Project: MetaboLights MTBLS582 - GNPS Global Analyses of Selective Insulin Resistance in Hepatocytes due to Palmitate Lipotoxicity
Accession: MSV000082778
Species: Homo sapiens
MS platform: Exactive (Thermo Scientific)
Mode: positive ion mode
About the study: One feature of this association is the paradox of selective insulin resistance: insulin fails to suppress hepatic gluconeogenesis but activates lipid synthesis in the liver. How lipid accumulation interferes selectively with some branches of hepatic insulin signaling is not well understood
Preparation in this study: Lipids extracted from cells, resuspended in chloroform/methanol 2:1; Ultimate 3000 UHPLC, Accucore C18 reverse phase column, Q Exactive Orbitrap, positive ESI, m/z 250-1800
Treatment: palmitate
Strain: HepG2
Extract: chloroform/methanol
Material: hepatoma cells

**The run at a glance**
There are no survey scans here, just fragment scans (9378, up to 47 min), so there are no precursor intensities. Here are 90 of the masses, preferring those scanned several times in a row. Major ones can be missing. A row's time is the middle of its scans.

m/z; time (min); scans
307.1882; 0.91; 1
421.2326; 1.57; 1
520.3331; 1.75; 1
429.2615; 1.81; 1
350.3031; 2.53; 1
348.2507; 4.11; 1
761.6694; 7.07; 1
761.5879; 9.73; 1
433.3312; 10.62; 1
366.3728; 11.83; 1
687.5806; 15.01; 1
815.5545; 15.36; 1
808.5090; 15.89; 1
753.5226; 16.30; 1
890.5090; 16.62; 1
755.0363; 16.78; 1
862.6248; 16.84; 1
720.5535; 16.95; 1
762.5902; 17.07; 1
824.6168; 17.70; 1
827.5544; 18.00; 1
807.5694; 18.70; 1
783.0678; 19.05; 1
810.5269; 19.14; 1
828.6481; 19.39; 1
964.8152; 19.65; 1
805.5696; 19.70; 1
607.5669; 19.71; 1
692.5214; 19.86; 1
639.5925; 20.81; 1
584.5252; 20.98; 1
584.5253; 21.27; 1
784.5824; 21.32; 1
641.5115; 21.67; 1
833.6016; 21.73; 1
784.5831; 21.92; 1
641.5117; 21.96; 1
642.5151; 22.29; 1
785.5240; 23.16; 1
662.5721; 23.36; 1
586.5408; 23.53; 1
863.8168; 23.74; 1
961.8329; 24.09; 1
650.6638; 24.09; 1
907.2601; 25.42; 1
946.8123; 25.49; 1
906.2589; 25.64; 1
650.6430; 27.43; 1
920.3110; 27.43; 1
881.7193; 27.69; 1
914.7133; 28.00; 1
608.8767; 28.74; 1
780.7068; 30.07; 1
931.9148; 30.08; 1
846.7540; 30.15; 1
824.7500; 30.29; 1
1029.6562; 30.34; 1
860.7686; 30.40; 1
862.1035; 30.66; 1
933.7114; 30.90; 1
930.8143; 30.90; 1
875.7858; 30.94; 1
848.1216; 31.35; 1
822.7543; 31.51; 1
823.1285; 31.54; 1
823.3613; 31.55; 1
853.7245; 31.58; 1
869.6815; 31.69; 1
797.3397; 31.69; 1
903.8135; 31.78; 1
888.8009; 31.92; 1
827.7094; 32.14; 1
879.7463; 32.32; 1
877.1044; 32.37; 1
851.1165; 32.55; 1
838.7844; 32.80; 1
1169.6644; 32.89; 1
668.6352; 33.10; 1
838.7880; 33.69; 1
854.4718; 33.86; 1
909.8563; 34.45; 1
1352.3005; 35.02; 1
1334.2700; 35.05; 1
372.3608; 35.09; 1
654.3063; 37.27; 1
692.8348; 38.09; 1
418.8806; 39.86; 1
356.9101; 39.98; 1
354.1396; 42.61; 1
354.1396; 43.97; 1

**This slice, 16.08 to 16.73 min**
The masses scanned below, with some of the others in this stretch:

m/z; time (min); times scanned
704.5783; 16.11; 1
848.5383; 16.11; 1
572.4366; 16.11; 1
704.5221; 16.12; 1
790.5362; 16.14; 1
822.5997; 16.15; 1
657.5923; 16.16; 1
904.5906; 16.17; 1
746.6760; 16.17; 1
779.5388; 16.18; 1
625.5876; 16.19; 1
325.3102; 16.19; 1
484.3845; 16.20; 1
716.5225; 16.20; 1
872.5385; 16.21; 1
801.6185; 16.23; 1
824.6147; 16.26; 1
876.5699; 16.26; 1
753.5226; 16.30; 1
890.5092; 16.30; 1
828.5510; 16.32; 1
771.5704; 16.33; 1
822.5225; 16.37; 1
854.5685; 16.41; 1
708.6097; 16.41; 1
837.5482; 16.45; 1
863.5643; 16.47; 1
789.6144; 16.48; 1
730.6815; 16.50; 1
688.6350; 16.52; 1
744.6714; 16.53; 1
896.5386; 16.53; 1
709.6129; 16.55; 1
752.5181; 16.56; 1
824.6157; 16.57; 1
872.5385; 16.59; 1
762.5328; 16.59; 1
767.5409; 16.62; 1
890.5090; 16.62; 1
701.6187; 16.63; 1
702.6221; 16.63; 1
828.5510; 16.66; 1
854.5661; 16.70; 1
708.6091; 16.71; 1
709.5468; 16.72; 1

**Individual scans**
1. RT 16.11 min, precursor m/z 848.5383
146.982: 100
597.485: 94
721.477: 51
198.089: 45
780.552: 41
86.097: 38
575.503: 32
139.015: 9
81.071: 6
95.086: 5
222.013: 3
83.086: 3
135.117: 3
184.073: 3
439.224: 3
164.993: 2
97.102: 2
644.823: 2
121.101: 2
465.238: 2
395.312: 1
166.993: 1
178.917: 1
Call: Low-mass fragments fit 95.086 C7H11+, 86.097 C5H12N+, 81.071 C6H9+. Formula: undetermined. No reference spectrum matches.

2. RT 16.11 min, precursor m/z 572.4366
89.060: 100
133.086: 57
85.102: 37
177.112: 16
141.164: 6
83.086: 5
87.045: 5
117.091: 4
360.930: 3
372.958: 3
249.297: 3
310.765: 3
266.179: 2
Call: Tentatively CCCCCCCCCCOCCOCCOCCOCCOCCOCCOCCOCCOCCO or a related isomer (C28H58O10, [M+NH4]+). Likely class: Organooxygen compounds.
Fragment ions: 83.086: C6H11+; 85.102: C6H13+; 87.045: C4H7O2+; 89.060: C4H9O2+; 133.086: C6H13O3+; 141.164: C10H21+; 177.112: C8H17O4+
Structure candidates for C28H58O10 [M+NH4]+, most likely first: 32% CCCCCCCCCCOCCOCCOCCOCCOCCOCCOCCOCCOCCO; 4% CC(C)CCCCCCCOCCOCCOCCOCCOCCOCCOCCOCCOCCO; 64% something else

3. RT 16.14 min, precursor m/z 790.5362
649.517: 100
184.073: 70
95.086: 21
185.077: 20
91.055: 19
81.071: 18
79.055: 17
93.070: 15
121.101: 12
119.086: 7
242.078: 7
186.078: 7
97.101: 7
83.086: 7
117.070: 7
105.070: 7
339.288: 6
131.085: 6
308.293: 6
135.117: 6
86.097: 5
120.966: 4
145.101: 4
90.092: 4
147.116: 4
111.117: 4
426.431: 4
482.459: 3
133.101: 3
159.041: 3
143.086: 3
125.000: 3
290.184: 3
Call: The ion is C45H77NO8P+.
Fragment ions: 79.055: C6H7+; 81.071: C6H9+; 83.086: C6H11+; 86.097: C5H12N+; 90.092: C4H12NO+; 91.055: C7H7+; 93.070: C7H9+; 95.086: C7H11+; 97.101: C7H13+; 105.070: C8H9+; 117.070: C9H9+; 119.086: C9H11+; 121.101: C9H13+; 131.085: C10H11+; 135.117: C10H15+; 145.101: C11H13+; 184.073: C5H15NO4P+

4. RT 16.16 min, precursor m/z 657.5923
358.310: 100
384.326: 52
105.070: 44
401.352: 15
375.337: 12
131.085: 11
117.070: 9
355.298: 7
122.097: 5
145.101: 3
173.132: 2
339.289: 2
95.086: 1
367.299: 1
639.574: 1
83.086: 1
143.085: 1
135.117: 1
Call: Best ion formula, uncertain: C42H77N2O3+.

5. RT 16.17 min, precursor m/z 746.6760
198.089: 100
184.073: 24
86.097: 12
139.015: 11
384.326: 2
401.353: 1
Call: Low-mass fragments fit 86.097 C5H12N+. Formula candidates: C46H88N3O4+ 0.37. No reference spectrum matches.

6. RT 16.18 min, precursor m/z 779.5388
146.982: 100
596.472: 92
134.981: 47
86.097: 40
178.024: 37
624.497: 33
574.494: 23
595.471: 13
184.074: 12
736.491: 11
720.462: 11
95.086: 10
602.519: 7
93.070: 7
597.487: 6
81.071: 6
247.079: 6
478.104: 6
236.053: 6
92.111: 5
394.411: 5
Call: Tentatively the lipid PC 34:3 (C42H78NO8P, [M+Na]+). The selected precursor is its M+1 isotope peak.

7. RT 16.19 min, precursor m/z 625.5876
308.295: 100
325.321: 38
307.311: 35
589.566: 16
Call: The ion is C38H77N2O4+.

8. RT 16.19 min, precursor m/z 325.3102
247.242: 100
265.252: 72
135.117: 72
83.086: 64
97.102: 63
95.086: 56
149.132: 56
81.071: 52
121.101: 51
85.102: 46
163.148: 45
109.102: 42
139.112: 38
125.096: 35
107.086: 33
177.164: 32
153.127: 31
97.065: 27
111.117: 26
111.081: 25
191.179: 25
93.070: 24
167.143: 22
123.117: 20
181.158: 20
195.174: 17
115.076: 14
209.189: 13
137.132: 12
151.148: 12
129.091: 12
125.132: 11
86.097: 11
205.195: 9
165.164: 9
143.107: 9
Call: Low-mass fragments fit 143.107 C8H15O2+, 125.132 C9H17+, 125.096 C8H13O+, 123.117 C9H15+, 121.101 C9H13+, 115.076 C6H11O2+, 111.117 C8H15+, 111.081 C7H11O+, 109.102 C8H13+, 107.086 C8H11+, 97.102 C7H13+, 97.065 C6H9O+, 95.086 C7H11+, 93.070 C7H9+, 86.097 C5H12N+, 85.102 C6H13+, 83.086 C6H11+, 81.071 C6H9+. Formula: undetermined. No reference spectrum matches.

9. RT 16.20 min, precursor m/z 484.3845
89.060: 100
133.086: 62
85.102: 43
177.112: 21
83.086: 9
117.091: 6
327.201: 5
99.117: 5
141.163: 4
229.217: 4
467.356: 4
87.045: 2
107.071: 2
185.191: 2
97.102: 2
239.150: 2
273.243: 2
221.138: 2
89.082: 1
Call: Tentatively CCCCCCCCCCOCCOCCOCCOCCOCCOCCOCCO or a related isomer (C24H50O8, [M+NH4]+).
Fragment ions: 83.086: C6H11+; 85.102: C6H13+; 89.060: C4H9O2+; 99.117: C7H15+; 117.091: C6H13O2+; 133.086: C6H13O3+; 141.163: C10H21+; 177.112: C8H17O4+

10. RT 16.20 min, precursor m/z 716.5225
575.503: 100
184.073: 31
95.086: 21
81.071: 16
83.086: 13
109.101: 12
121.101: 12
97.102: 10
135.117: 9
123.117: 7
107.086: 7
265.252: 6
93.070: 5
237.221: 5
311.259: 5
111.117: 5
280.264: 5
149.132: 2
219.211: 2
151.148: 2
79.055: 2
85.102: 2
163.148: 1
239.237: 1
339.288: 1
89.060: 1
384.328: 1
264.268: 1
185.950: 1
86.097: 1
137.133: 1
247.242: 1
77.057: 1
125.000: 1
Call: The ion is C39H75NO8P+.
Fragment ions: 81.071: C6H9+; 83.086: C6H11+; 93.070: C7H9+; 95.086: C7H11+; 97.102: C7H13+; 107.086: C8H11+; 109.101: C8H13+; 111.117: C8H15+; 121.101: C9H13+; 123.117: C9H15+; 135.117: C10H15+; 184.073: C5H15NO4P+; 280.264: C18H34NO+; 311.259: C19H35O3+

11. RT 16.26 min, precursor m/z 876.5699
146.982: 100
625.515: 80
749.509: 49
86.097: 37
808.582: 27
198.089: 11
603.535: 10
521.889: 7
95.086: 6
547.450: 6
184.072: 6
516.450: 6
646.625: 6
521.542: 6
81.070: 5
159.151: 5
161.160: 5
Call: Low-mass fragments fit 95.086 C7H11+, 86.097 C5H12N+, 81.070 C6H9+. Formula: undetermined. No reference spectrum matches.

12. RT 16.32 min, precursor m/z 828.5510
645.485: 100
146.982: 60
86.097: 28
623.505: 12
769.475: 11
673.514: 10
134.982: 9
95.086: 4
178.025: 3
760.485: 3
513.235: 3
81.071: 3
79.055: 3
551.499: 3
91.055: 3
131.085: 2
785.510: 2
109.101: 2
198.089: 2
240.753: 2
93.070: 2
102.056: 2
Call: Ion C46H80NNaO8P+, likely [M+Na]+ of C46H80NO8P; structure open.
Fragment ions: 86.097: C5H12N+; 134.982: CH5NaO4P+; 146.982: C2H5NaO4P+; 645.485: C34H71NaO7P+

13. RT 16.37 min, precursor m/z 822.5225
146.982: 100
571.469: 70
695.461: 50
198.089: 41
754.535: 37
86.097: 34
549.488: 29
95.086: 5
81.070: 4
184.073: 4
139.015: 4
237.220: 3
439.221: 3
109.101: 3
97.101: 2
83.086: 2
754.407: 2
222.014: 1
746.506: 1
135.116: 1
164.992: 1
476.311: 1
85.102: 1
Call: Low-mass fragments fit 95.086 C7H11+, 86.097 C5H12N+. Formula: undetermined. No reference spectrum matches.

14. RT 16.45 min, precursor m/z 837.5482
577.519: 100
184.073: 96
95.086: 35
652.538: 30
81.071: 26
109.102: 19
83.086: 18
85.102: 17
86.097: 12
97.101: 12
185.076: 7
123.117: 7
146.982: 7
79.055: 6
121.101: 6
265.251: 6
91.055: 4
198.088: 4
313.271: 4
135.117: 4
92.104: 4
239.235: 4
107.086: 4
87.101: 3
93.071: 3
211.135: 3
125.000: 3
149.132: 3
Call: Best ion formula, uncertain: C46H79NO10P+. The selected precursor is its M+1 isotope peak.

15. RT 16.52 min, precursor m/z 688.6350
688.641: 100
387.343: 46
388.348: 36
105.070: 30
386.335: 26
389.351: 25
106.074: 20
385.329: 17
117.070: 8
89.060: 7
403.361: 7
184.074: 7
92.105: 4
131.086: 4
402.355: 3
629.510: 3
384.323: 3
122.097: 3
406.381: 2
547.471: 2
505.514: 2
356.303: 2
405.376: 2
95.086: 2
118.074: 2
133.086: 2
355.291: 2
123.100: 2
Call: Low-mass fragments fit 131.086 C10H11+, 122.097 C8H12N+, 117.070 C9H9+, 105.070 C8H9+, 89.060 C4H9O2+. Often a marker: 89.060 (polyethylene glycol unit); isomers are possible. Formula: undetermined. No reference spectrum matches.

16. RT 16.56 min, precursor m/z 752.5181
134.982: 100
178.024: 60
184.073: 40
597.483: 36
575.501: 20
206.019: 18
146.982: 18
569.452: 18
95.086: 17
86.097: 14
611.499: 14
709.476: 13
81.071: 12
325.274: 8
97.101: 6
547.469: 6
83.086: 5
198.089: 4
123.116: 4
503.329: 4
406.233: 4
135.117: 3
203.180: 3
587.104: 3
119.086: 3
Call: Best ion formula, uncertain: C40H76NNaO8P+.
Fragment ions: 81.071: C6H9+; 83.086: C6H11+; 86.097: C5H12N+; 95.086: C7H11+; 97.101: C7H13+; 134.982: CH5NaO4P+; 146.982: C2H5NaO4P+; 178.024: C3H10NNaO4P+; 325.274: C20H37O3+

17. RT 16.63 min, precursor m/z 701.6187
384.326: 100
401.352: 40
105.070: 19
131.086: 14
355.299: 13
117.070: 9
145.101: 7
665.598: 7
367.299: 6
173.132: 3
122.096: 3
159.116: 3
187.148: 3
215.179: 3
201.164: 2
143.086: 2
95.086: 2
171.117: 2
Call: Best ion formula, uncertain: C44H81N2O4+.
Fragment ions: 105.070: C8H9+; 117.070: C9H9+; 131.086: C10H11+; 145.101: C11H13+
Structure candidates for C44H80N2O4 [M+H]+, most likely first: 42% CCCCCCC(O)CCCCCCCCCCC(=O)NCc1cccc(CNC(=O)CCCCCCCCCCC(O)CCCCCC)c1; 58% something else

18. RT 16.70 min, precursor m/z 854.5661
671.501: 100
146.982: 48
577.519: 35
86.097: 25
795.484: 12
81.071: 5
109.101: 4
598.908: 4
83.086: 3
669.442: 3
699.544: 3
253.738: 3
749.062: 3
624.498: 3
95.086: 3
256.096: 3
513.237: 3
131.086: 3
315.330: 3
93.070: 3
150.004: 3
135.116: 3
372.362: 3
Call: Ion C48H82NNaO8P+, likely [M+Na]+ of C48H82NO8P; structure open.
Fragment ions: 81.071: C6H9+; 86.097: C5H12N+; 146.982: C2H5NaO4P+; 577.519: C35H70NaO4+; 671.501: C36H73NaO7P+

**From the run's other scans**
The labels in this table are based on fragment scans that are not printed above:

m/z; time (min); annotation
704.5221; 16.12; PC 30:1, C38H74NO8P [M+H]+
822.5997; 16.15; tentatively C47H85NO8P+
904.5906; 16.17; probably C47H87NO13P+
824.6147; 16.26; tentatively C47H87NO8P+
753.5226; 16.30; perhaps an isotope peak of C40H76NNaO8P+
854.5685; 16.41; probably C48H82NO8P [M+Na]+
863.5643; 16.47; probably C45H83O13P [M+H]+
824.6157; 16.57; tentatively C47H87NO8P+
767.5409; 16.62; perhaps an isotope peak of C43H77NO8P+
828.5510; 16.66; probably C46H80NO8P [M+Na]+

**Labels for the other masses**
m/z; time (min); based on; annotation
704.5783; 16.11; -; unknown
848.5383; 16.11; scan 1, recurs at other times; unknown (perhaps background, or a peak's tail)
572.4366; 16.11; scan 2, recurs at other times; tentatively CCCCCCCCCCOCCOCCOCCOCCOCCOCCOCCOCCOCCO or an isomer, C28H58O10 [M+NH4]+, usually a lab contaminant (perhaps background, or a peak's tail)
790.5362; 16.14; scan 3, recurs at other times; C45H77NO8P+ (perhaps background, or a peak's tail)
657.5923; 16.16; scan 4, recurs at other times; tentatively C42H77N2O3+ (perhaps background, or a peak's tail)
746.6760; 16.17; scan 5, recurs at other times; unknown (perhaps background, or a peak's tail)
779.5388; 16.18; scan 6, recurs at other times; perhaps an isotope peak of C42H78NNaO8P+ (perhaps background, or a peak's tail)
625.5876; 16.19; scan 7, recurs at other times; probably C38H77N2O4+ (perhaps background, or a peak's tail)
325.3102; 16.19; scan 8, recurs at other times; unknown (perhaps background, or a peak's tail)
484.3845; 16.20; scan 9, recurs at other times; tentatively CCCCCCCCCCOCCOCCOCCOCCOCCOCCOCCO or an isomer, C24H50O8 [M+NH4]+, usually a lab contaminant (perhaps background, or a peak's tail)
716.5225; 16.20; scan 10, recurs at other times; C39H75NO8P+ (perhaps background, or a peak's tail)
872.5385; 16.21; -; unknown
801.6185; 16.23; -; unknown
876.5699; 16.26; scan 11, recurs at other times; unknown (perhaps background, or a peak's tail)
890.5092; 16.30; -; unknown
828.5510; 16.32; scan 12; probably C46H80NO8P [M+Na]+
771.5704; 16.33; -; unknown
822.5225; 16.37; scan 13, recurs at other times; unknown (perhaps background, or a peak's tail)
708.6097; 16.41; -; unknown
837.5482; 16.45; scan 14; perhaps an isotope peak of C46H79NO10P+
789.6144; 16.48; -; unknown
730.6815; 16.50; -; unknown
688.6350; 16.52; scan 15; unknown
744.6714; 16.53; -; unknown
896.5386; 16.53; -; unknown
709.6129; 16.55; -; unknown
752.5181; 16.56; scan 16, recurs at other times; tentatively C40H76NNaO8P+ (perhaps background, or a peak's tail)
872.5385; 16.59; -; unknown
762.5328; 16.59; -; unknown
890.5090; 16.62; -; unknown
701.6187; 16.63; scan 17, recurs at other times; tentatively C44H81N2O4+ (perhaps background, or a peak's tail)
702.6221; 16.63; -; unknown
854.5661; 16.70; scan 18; probably C48H82NO8P [M+Na]+
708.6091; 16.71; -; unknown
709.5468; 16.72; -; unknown